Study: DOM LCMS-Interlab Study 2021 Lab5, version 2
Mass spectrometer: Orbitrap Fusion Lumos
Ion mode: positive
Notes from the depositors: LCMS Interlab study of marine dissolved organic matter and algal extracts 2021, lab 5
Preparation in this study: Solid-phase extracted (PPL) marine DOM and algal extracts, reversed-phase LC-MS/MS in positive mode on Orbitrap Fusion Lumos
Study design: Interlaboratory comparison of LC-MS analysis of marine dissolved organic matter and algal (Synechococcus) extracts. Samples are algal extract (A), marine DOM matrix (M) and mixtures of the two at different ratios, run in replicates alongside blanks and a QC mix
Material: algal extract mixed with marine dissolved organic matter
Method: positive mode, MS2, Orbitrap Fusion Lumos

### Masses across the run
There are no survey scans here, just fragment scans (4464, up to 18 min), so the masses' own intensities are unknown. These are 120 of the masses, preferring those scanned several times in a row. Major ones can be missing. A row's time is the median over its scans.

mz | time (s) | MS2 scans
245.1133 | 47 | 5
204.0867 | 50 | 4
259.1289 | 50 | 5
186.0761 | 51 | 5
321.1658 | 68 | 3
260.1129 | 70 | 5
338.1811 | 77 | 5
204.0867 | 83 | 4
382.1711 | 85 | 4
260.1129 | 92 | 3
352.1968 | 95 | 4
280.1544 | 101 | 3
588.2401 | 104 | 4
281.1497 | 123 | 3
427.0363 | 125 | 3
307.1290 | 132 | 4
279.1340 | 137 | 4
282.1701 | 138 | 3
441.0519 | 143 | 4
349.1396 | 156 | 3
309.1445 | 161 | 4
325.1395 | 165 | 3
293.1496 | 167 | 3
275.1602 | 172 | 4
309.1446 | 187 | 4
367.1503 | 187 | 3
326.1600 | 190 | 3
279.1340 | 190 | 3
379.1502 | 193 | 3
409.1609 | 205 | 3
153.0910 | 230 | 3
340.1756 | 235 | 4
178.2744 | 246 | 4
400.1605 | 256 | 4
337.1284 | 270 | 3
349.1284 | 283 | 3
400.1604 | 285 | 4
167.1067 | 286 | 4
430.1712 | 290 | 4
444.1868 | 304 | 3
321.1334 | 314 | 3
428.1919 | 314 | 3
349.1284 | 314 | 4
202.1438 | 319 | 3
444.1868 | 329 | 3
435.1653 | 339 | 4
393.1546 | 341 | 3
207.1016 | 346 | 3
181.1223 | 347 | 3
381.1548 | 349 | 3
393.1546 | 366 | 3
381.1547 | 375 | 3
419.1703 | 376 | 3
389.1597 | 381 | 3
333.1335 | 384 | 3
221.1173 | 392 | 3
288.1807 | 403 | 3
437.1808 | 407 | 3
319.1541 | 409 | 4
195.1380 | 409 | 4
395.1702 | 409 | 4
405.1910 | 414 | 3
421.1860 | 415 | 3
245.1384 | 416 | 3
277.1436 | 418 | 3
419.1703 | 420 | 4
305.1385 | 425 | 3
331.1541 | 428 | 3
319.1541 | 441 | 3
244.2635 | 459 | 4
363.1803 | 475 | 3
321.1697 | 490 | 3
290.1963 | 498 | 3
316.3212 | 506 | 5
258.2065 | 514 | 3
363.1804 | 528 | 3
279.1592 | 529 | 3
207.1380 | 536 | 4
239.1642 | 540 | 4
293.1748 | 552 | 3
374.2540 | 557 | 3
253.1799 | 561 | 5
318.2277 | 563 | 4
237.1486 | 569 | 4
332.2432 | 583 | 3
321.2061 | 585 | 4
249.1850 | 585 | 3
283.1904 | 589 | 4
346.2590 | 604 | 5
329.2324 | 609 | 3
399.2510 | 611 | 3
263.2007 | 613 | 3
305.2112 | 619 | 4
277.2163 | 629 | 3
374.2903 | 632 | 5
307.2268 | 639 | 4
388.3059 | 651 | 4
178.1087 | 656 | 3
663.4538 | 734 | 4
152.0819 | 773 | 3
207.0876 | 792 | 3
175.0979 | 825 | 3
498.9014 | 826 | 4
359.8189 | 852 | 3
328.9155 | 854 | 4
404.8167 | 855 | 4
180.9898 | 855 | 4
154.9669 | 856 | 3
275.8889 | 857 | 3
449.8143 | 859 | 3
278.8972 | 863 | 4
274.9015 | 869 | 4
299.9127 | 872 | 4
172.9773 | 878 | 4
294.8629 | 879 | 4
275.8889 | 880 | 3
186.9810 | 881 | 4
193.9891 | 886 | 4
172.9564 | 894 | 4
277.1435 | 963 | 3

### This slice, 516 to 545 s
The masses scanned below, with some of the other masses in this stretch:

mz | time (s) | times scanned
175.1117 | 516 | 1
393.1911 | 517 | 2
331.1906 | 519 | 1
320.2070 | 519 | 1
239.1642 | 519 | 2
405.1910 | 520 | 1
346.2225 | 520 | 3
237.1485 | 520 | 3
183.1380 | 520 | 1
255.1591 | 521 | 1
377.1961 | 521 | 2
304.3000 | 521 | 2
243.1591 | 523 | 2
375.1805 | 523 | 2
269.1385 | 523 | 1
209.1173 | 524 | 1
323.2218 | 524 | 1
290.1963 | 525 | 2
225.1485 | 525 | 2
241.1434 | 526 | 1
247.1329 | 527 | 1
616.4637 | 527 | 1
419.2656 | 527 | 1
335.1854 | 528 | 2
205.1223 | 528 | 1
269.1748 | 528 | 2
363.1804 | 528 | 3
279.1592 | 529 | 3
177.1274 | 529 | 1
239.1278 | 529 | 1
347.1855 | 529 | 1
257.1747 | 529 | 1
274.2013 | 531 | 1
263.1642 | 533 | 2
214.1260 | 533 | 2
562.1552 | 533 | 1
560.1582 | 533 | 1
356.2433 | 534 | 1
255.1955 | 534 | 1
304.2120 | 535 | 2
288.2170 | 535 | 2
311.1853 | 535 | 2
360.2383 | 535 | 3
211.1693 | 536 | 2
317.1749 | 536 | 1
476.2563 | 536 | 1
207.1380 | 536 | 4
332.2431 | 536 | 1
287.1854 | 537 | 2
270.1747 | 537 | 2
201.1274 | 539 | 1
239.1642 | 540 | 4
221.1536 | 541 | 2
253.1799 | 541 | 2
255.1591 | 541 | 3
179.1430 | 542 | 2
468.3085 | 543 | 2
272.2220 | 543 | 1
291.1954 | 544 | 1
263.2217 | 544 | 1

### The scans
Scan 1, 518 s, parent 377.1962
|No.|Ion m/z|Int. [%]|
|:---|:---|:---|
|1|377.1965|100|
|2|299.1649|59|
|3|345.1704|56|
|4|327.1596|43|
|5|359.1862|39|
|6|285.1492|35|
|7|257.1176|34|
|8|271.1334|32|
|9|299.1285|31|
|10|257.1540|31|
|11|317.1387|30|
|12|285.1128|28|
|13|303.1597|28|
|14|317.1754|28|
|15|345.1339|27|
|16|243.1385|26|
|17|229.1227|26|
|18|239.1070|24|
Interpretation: C21H29O6+; most likely C21H28O6 as [M+H]+. No structure assigned.
Peak formulas, by exact mass: 229.1227: C15H17O2+ | 243.1385: C16H19O2+ | 257.1176: C16H17O3+ | 257.1540: C17H21O2+ | 271.1334: C17H19O3+ | 317.1387: C18H21O5+ | 377.1965: C21H29O6+ (precursor)

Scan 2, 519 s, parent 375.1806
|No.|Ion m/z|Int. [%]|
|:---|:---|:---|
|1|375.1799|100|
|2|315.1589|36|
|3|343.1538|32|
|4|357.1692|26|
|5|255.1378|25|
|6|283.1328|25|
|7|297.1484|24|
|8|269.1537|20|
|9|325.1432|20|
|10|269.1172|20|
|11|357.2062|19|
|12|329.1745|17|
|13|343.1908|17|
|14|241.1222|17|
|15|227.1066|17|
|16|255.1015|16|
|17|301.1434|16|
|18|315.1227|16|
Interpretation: Composition C21H27O6+; not identified further.
Peak formulas, by exact mass: 227.1066: C15H15O2+ | 241.1222: C16H17O2+ | 255.1015: C16H15O3+ | 255.1378: C17H19O2+ | 269.1172: C17H17O3+ | 269.1537: C18H21O2+ | 283.1328: C18H19O3+ | 297.1484: C19H21O3+ | 301.1434: C18H21O4+ | 315.1227: C18H19O5+ | 315.1589: C19H23O4+ | 325.1432: C20H21O4+ | 329.1745: C20H25O4+ | 343.1538: C20H23O5+ | 357.1692: C21H25O5+ | 375.1799: C21H27O6+ (precursor)

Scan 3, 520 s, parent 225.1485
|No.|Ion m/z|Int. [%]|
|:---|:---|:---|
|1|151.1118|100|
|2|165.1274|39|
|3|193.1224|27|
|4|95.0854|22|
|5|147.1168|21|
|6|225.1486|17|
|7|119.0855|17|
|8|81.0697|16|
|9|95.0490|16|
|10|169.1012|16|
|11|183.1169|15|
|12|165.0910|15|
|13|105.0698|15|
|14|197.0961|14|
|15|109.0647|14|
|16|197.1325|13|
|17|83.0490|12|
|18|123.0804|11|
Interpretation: C13H21O3+; most likely C13H20O3 as [M+H]+. No structure assigned.
Peak formulas, by exact mass: 81.0697: C6H9+ | 83.0490: C5H7O+ | 95.0490: C6H7O+ | 95.0854: C7H11+ | 105.0698: C8H9+ | 109.0647: C7H9O+ | 119.0855: C9H11+ | 123.0804: C8H11O+ | 147.1168: C11H15+ | 151.1118: C10H15O+ | 165.0910: C10H13O2+ | 165.1274: C11H17O+ | 193.1224: C12H17O2+ | 225.1486: C13H21O3+ (precursor)

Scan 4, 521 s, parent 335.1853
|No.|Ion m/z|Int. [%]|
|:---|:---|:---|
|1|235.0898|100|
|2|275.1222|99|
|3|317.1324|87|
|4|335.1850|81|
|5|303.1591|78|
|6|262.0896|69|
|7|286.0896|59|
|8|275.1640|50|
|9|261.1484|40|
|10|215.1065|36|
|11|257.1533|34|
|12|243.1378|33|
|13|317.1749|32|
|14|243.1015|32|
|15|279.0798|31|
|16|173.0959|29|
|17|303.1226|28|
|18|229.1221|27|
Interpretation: Tentative composition C19H27O5+.
Peak formulas, by exact mass: 173.0959: C12H13O+ | 215.1065: C14H15O2+ | 229.1221: C15H17O2+ | 243.1378: C16H19O2+ | 257.1533: C17H21O2+ | 261.1484: C16H21O3+ | 275.1640: C17H23O3+ | 303.1591: C18H23O4+ | 317.1749: C19H25O4+ | 335.1850: C19H27O5+ (precursor)

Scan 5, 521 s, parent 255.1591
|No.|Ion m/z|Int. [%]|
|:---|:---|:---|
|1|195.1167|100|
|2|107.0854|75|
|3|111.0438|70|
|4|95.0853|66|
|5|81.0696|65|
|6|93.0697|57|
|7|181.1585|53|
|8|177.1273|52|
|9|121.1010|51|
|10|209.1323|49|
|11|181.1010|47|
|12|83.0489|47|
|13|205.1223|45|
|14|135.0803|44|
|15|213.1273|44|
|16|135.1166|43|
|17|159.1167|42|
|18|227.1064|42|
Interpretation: Composition C14H23O4+; not identified further.
Peak formulas, by exact mass: 81.0696: C6H9+ | 83.0489: C5H7O+ | 93.0697: C7H9+ | 95.0853: C7H11+ | 107.0854: C8H11+ | 111.0438: C6H7O2+ | 121.1010: C9H13+ | 135.0803: C9H11O+ | 135.1166: C10H15+ | 159.1167: C12H15+ | 177.1273: C12H17O+ | 181.1585: C12H21O+ | 205.1223: C13H17O2+

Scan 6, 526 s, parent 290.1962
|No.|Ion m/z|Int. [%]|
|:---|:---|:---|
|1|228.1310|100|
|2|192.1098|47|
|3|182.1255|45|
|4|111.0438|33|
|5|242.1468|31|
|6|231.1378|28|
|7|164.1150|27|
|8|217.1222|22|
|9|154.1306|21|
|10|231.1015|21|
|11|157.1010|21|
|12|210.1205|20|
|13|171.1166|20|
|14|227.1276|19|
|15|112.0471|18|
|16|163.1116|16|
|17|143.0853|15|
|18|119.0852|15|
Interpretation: C14H28NO5+; most likely C14H24O5 as [M+NH4]+. No structure assigned. Much of the strong signal is not assigned to this ion.

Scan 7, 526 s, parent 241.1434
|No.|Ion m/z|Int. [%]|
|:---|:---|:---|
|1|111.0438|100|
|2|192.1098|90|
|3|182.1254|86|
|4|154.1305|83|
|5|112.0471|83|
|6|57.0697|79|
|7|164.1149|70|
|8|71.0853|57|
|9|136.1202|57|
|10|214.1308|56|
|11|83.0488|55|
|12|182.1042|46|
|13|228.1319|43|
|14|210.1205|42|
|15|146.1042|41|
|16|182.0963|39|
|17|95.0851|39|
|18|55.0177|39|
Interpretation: Composition C13H21O4+; not identified further. This scan alone may not settle the call. Much of the strong signal is not assigned to this ion.

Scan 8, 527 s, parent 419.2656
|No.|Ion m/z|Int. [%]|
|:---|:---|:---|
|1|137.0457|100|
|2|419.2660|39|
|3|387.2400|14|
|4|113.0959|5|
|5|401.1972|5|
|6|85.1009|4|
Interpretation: C22H35N4O4+; most likely C22H34N4O4 as [M+H]+. No structure assigned.
Peak formulas, by exact mass: 85.1009: C6H13+ | 113.0959: C7H13O+ | 137.0457: C5H5N4O+ | 419.2660: C22H35N4O4+ (precursor)

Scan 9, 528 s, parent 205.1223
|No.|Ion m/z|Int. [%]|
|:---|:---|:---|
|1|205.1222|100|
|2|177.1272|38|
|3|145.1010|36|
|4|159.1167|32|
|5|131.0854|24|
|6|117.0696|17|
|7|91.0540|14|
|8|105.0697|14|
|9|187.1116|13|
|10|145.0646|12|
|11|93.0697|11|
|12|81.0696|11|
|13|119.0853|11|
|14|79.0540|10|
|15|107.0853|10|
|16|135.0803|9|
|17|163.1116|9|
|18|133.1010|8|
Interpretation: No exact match. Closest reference: parthenolide, C=C1C(=O)OC2C1CCC(C)=CCCC1(C)OC21 ([M+H-H2O]+ 231.1380), shifted by -26.0157 (-C2H2). That gives C13H17O2+. The scaffold is a hypothesis.
Peak formulas, by exact mass: 79.0540: C6H7+ | 81.0696: C6H9+ | 91.0540: C7H7+ | 93.0697: C7H9+ | 105.0697: C8H9+ | 107.0853: C8H11+ | 117.0696: C9H9+ | 119.0853: C9H11+ | 131.0854: C10H11+ | 133.1010: C10H13+ | 135.0803: C9H11O+ | 145.0646: C10H9O+ | 145.1010: C11H13+ | 159.1167: C12H15+ | 163.1116: C11H15O+ | 177.1272: C12H17O+ | 187.1116: C13H15O+ | 205.1222: C13H17O2+ (precursor)

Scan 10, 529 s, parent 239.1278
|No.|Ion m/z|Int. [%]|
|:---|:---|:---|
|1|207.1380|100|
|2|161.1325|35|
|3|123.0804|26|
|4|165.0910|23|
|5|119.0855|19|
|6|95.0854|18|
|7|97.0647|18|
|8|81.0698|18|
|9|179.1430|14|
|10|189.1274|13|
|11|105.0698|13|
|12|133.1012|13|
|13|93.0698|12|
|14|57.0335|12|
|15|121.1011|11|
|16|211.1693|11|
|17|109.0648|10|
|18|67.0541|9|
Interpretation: C13H19O4+; most likely C13H18O4 as [M+H]+. No structure assigned.
Peak formulas, by exact mass: 57.0335: C3H5O+ | 67.0541: C5H7+ | 81.0698: C6H9+ | 93.0698: C7H9+ | 95.0854: C7H11+ | 97.0647: C6H9O+ | 105.0698: C8H9+ | 109.0648: C7H9O+ | 119.0855: C9H11+ | 121.1011: C9H13+ | 123.0804: C8H11O+ | 133.1012: C10H13+ | 161.1325: C12H17+ | 165.0910: C10H13O2+

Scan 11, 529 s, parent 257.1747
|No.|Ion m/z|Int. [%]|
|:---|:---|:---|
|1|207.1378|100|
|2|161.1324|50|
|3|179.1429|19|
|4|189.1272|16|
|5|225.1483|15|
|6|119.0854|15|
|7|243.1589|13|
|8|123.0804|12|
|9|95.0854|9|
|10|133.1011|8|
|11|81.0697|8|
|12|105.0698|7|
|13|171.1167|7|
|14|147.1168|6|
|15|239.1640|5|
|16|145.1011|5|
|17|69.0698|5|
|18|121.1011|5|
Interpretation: C14H25O4+; most likely C14H24O4 as [M+H]+. No structure assigned.
Peak formulas, by exact mass: 69.0698: C5H9+ | 81.0697: C6H9+ | 95.0854: C7H11+ | 105.0698: C8H9+ | 119.0854: C9H11+ | 121.1011: C9H13+ | 123.0804: C8H11O+ | 133.1011: C10H13+ | 145.1011: C11H13+ | 147.1168: C11H15+ | 161.1324: C12H17+ | 171.1167: C13H15+ | 179.1429: C12H19O+ | 189.1272: C13H17O+ | 207.1378: C13H19O2+ | 225.1483: C13H21O3+ | 239.1640: C14H23O3+ | 243.1589: C13H23O4+

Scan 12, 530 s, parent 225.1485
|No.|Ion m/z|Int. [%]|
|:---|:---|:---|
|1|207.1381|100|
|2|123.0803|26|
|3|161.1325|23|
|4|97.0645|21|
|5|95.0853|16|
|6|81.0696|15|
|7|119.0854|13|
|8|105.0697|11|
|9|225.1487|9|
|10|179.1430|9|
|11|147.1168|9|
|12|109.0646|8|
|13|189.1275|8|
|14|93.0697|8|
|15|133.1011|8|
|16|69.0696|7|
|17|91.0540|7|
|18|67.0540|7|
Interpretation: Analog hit: FA 18:2;O3 | [M+H-2H2O]+ | delta -68.0626 | -C5H8. Ion formula C13H21O3+. The link is tentative.
Peak formulas, by exact mass: 67.0540: C5H7+ | 69.0696: C5H9+ | 81.0696: C6H9+ | 91.0540: C7H7+ | 93.0697: C7H9+ | 95.0853: C7H11+ | 97.0645: C6H9O+ | 105.0697: C8H9+ | 109.0646: C7H9O+ | 119.0854: C9H11+ | 123.0803: C8H11O+ | 133.1011: C10H13+ | 147.1168: C11H15+ | 161.1325: C12H17+ | 179.1430: C12H19O+ | 189.1275: C13H17O+ | 207.1381: C13H19O2+ | 225.1487: C13H21O3+ (precursor)

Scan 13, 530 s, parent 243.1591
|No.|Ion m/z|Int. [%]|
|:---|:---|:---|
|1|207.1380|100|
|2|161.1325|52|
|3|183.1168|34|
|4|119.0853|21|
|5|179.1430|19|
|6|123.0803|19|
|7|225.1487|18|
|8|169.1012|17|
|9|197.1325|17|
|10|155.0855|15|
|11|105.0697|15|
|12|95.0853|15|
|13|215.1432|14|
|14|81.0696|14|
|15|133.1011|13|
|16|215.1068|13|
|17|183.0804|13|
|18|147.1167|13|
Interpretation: Composition C13H23O4+; not identified further.
Peak formulas, by exact mass: 81.0696: C6H9+ | 95.0853: C7H11+ | 105.0697: C8H9+ | 119.0853: C9H11+ | 123.0803: C8H11O+ | 133.1011: C10H13+ | 147.1167: C11H15+ | 155.0855: C12H11+ | 161.1325: C12H17+ | 179.1430: C12H19O+ | 207.1380: C13H19O2+ | 225.1487: C13H21O3+

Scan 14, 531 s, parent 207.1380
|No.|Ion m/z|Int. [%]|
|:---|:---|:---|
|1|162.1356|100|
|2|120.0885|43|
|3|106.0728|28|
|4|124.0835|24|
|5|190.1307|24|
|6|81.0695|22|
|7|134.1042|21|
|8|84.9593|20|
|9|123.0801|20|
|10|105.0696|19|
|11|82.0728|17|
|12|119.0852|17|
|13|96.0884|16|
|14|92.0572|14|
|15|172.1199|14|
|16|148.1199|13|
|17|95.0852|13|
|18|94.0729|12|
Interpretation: Composition C13H19O2+; not identified further. This scan alone may not settle the call. Much of the strong signal is not assigned to this ion.

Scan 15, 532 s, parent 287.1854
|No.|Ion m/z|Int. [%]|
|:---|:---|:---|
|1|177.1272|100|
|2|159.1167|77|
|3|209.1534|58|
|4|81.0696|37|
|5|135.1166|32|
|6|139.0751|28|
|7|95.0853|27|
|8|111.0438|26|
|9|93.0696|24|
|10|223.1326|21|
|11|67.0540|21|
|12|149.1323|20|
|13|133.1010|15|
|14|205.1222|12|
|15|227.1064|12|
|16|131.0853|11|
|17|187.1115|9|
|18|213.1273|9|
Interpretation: C15H27O5+; most likely C15H26O5 as [M+H]+. No structure assigned.
Peak formulas, by exact mass: 67.0540: C5H7+ | 81.0696: C6H9+ | 93.0696: C7H9+ | 95.0853: C7H11+ | 111.0438: C6H7O2+ | 131.0853: C10H11+ | 133.1010: C10H13+ | 135.1166: C10H15+ | 139.0751: C8H11O2+ | 149.1323: C11H17+ | 159.1167: C12H15+ | 177.1272: C12H17O+ | 187.1115: C13H15O+ | 205.1222: C13H17O2+ | 209.1534: C13H21O2+ | 223.1326: C13H19O3+

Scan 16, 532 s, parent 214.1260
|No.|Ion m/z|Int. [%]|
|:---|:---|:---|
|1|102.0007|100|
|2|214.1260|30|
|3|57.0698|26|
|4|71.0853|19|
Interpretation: Octhilinone, CCCCCCCCn1sccc1=O; C11H19NOS, [M+H]+. No standard was run.
Ranked candidates for C11H19NOS [M+H]+: Octhilinone, CCCCCCCCn1sccc1=O 0.97 | none of these 0.03
Peak formulas, by exact mass: 57.0698: C4H9+ | 71.0853: C5H11+ | 102.0007: C3H4NOS+ | 214.1260: C11H20NOS+ (precursor)

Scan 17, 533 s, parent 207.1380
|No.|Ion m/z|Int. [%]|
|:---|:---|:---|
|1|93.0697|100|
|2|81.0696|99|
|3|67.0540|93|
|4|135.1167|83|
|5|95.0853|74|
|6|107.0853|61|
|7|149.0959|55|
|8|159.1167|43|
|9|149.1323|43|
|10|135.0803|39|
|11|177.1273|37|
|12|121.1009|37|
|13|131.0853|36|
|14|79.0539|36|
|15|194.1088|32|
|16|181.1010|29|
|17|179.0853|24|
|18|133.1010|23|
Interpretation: Composition C13H19O2+; not identified further.
Peak formulas, by exact mass: 67.0540: C5H7+ | 79.0539: C6H7+ | 81.0696: C6H9+ | 93.0697: C7H9+ | 95.0853: C7H11+ | 107.0853: C8H11+ | 121.1009: C9H13+ | 131.0853: C10H11+ | 133.1010: C10H13+ | 135.0803: C9H11O+ | 135.1167: C10H15+ | 149.0959: C10H13O+ | 149.1323: C11H17+ | 159.1167: C12H15+ | 177.1273: C12H17O+

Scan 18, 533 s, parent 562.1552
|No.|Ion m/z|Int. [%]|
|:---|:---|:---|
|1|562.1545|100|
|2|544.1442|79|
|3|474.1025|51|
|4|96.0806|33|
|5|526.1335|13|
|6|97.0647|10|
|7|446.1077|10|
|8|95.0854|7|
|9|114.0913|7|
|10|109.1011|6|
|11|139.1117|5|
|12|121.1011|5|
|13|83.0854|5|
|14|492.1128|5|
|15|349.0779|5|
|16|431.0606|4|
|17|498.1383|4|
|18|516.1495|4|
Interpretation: C26H28NO13+ fits the precursor's mass; [M+H]+ of C26H27NO13. Structure not assigned.
Peak formulas, by exact mass: 83.0854: C6H11+ | 95.0854: C7H11+ | 96.0806: C6H10N+ | 97.0647: C6H9O+ | 109.1011: C8H13+ | 114.0913: C6H12NO+ | 121.1011: C9H13+ | 139.1117: C9H15O+ | 431.0606: C20H15O11+ | 446.1077: C21H20NO10+ | 474.1025: C22H20NO11+ | 492.1128: C22H22NO12+ | 498.1383: C25H24NO10+ | 516.1495: C25H26NO11+ | 526.1335: C26H24NO11+ | 544.1442: C26H26NO12+ | 562.1545: C26H28NO13+ (precursor)

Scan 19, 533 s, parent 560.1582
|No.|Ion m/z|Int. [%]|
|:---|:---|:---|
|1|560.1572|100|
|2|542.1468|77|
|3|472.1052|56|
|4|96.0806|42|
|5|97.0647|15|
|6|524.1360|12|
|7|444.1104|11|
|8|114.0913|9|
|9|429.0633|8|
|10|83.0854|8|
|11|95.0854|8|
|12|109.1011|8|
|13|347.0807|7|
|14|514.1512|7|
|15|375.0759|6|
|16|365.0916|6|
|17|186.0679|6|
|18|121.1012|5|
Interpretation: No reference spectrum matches. Ranked ion formulas (unconfirmed): C27H30NO10S+, score 0.28; C30H27ClN3O6+, score 0.21; C18H35KNO16+, score 0.12. Mass differences fit H2O to 542.1468, 2 H2O to 524.1360. Low-mass fragments fit 121.1012 C9H13+, 114.0913 C6H12NO+, 109.1011 C8H13+, 97.0647 C6H9O+, 96.0806 C6H10N+, 95.0854 C7H11+, 83.0854 C6H11+.

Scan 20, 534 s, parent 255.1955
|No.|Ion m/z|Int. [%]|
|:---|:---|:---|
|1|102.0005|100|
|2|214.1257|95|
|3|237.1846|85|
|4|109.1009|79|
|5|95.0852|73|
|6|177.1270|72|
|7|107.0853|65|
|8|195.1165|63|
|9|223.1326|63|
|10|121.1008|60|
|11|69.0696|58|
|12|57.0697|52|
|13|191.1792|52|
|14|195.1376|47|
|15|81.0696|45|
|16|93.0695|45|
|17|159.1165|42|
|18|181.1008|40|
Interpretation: C15H27O3+; most likely C15H26O3 as [M+H]+. No structure assigned.
Peak formulas, by exact mass: 57.0697: C4H9+ | 69.0696: C5H9+ | 81.0696: C6H9+ | 93.0695: C7H9+ | 95.0852: C7H11+ | 107.0853: C8H11+ | 109.1009: C8H13+ | 121.1008: C9H13+ | 159.1165: C12H15+ | 177.1270: C12H17O+ | 191.1792: C14H23+ | 195.1376: C12H19O2+ | 237.1846: C15H25O2+

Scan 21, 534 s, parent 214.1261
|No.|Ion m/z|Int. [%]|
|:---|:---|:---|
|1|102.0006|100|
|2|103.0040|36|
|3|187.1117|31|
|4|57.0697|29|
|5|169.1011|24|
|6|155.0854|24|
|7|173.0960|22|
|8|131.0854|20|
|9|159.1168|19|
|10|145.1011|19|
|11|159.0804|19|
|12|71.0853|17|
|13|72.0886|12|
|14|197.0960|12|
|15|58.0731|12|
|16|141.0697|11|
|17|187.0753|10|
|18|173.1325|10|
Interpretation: [M+H]+ of C11H19NOS; a weak lead is Octhilinone, CCCCCCCCn1sccc1=O or something close to it.

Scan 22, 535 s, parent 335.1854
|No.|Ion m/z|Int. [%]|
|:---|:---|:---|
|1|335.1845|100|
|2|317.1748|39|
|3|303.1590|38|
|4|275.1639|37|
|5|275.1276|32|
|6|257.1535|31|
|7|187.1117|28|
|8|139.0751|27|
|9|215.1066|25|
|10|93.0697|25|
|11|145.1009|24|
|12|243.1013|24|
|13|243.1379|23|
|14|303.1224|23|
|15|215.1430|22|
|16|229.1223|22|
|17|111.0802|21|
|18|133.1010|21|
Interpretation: Composition C19H27O5+; not identified further.
Peak formulas, by exact mass: 93.0697: C7H9+ | 111.0802: C7H11O+ | 133.1010: C10H13+ | 139.0751: C8H11O2+ | 145.1009: C11H13+ | 187.1117: C13H15O+ | 215.1066: C14H15O2+ | 215.1430: C15H19O+ | 229.1223: C15H17O2+ | 243.1379: C16H19O2+ | 257.1535: C17H21O2+ | 275.1276: C16H19O4+ | 275.1639: C17H23O3+ | 303.1590: C18H23O4+ | 317.1748: C19H25O4+ | 335.1845: C19H27O5+ (precursor)

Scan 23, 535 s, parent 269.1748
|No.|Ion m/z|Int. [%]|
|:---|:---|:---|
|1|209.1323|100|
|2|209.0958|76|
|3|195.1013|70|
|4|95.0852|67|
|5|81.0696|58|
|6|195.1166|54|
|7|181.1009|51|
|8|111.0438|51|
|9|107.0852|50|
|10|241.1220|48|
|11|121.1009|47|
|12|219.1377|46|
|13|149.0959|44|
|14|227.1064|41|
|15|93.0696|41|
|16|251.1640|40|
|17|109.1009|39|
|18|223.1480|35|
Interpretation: Composition C15H25O4+; not identified further.
Peak formulas, by exact mass: 81.0696: C6H9+ | 93.0696: C7H9+ | 95.0852: C7H11+ | 107.0852: C8H11+ | 109.1009: C8H13+ | 111.0438: C6H7O2+ | 121.1009: C9H13+ | 149.0959: C10H13O+ | 181.1009: C14H13+ | 195.1013: C11H15O3+ | 219.1377: C14H19O2+ | 251.1640: C15H23O3+

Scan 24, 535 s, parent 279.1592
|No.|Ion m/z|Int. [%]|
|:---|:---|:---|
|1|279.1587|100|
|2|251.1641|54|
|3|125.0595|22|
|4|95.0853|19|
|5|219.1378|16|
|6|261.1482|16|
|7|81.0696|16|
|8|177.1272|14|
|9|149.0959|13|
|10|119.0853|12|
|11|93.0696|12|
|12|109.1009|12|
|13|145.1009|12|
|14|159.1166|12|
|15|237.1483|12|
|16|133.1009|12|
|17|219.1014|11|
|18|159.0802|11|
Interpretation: Composition C16H23O4+; not identified further.
Peak formulas, by exact mass: 81.0696: C6H9+ | 93.0696: C7H9+ | 95.0853: C7H11+ | 109.1009: C8H13+ | 119.0853: C9H11+ | 125.0595: C7H9O2+ | 133.1009: C10H13+ | 145.1009: C11H13+ | 149.0959: C10H13O+ | 159.0802: C11H11O+ | 159.1166: C12H15+ | 177.1272: C12H17O+ | 219.1014: C13H15O3+ | 219.1378: C14H19O2+ | 237.1483: C14H21O3+ | 251.1641: C15H23O3+ | 261.1482: C16H21O3+ | 279.1587: C16H23O4+ (precursor)

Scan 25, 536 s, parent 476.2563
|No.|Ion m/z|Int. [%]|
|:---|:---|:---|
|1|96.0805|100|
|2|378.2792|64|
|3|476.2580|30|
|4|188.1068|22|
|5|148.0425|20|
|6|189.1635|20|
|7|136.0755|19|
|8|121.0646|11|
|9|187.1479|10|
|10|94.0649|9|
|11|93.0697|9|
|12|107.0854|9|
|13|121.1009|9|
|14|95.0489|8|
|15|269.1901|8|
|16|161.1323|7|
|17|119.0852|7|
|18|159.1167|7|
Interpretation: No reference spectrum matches. Ranked ion formulas (unconfirmed): C26H39NO5P+, score 0.30. Mass differences fit H3PO4 to 378.2792. Low-mass fragments fit 161.1323 C12H17+, 159.1167 C12H15+, 136.0755 C8H10NO+, 121.1009 C9H13+, 121.0646 C8H9O+, 119.0852 C9H11+, 107.0854 C8H11+, 96.0805 C6H10N+, 95.0489 C6H7O+, 94.0649 C6H8N+, 93.0697 C7H9+. Possible markers: 136.0755 (tyrosine immonium).

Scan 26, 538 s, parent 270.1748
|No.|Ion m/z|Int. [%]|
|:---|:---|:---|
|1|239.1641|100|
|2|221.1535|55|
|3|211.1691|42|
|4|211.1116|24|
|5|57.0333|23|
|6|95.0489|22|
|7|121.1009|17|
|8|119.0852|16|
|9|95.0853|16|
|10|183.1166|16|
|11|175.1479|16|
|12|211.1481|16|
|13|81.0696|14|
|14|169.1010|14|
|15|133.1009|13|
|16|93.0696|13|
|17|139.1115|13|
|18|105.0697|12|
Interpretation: Composition C12H24N5S+; not identified further. This scan alone may not settle the call. Much of the strong signal is not assigned to this ion.

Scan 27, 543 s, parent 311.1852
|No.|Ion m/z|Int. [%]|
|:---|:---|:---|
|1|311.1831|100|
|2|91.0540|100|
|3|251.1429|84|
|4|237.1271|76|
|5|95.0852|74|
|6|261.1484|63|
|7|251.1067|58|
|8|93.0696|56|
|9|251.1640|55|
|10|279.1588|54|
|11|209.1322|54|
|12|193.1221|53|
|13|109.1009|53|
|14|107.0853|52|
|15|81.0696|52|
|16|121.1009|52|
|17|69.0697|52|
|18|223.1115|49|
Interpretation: Composition C17H27O5+; not identified further. This scan alone may not settle the call.
Peak formulas, by exact mass: 69.0697: C5H9+ | 81.0696: C6H9+ | 91.0540: C7H7+ | 93.0696: C7H9+ | 95.0852: C7H11+ | 107.0853: C8H11+ | 109.1009: C8H13+ | 121.1009: C9H13+ | 193.1221: C12H17O2+ | 209.1322: C16H17+ | 223.1115: C16H15O+ | 251.1640: C15H23O3+ | 261.1484: C16H21O3+ | 279.1588: C16H23O4+ | 311.1831: C17H27O5+ (precursor)

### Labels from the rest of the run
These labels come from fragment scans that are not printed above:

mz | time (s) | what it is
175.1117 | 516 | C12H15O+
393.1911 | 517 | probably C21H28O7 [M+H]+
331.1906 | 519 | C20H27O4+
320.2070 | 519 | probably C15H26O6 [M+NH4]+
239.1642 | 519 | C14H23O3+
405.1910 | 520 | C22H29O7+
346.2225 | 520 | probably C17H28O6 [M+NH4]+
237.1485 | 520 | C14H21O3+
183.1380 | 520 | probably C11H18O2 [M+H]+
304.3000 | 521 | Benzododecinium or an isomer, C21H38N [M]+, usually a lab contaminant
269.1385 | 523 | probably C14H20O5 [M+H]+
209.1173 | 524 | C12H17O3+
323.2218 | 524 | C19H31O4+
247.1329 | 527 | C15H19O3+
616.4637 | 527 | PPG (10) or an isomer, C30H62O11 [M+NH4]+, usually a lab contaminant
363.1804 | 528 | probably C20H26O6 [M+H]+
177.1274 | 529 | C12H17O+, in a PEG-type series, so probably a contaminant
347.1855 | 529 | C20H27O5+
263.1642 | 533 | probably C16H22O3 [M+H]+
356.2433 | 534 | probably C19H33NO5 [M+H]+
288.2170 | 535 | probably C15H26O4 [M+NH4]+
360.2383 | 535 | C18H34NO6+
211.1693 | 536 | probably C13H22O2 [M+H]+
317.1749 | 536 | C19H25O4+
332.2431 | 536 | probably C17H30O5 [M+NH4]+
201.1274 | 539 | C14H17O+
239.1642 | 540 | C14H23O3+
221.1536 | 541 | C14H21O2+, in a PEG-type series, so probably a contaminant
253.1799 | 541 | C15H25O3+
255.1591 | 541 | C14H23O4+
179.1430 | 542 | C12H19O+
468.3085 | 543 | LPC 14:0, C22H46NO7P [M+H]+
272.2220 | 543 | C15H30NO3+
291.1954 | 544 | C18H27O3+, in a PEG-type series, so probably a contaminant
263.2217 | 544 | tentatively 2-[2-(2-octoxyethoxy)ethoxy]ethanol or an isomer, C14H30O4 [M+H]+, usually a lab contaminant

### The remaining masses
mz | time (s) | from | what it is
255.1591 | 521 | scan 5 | C14H23O4+
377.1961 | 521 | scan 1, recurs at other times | probably C21H28O6 [M+H]+ (perhaps background, or a peak's tail)
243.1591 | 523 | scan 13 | C13H23O4+
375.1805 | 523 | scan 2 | C21H27O6+
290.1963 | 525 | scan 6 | probably C14H24O5 [M+NH4]+ (the spectrum may be mixed)
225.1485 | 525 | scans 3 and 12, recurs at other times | probably C13H20O3 [M+H]+ (perhaps background, or a peak's tail)
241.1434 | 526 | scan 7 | probably C13H21O4+ (the spectrum may be mixed)
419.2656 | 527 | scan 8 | probably C22H34N4O4 [M+H]+
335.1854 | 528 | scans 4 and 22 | tentatively C19H27O5+
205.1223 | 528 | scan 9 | C13H17O2+
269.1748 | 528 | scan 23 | C15H25O4+
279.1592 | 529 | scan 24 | C16H23O4+
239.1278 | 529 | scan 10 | probably C13H18O4 [M+H]+
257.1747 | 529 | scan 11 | probably C14H24O4 [M+H]+
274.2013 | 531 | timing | probably [M+NH4]+ of the molecule that gives 257.1747 (C14H24O4)
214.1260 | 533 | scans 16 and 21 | Octhilinone, C11H19NOS [M+H]+, usually a lab contaminant
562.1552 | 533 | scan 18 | probably C26H27NO13 [M+H]+
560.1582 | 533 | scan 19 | unknown
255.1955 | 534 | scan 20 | probably C15H26O3 [M+H]+
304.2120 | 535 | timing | probably [M+NH4]+ of the molecule that gives 287.1854 (C15H26O5)
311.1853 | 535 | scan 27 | probably C17H27O5+
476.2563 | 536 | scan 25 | unknown
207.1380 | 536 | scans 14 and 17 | probably C13H19O2+ (the spectrum may be mixed)
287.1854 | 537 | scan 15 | probably C15H26O5 [M+H]+
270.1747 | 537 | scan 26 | probably C12H24N5S+ (the spectrum may be mixed)

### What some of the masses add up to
- At 529 s, 2 masses probably come from one molecule, C14H24O4: 257.1747 [M+H]+ and 274.2013 [M+NH4]+.
- At 537 s, 2 masses probably come from one molecule, C15H26O5: 287.1854 [M+H]+ and 304.2120 [M+NH4]+.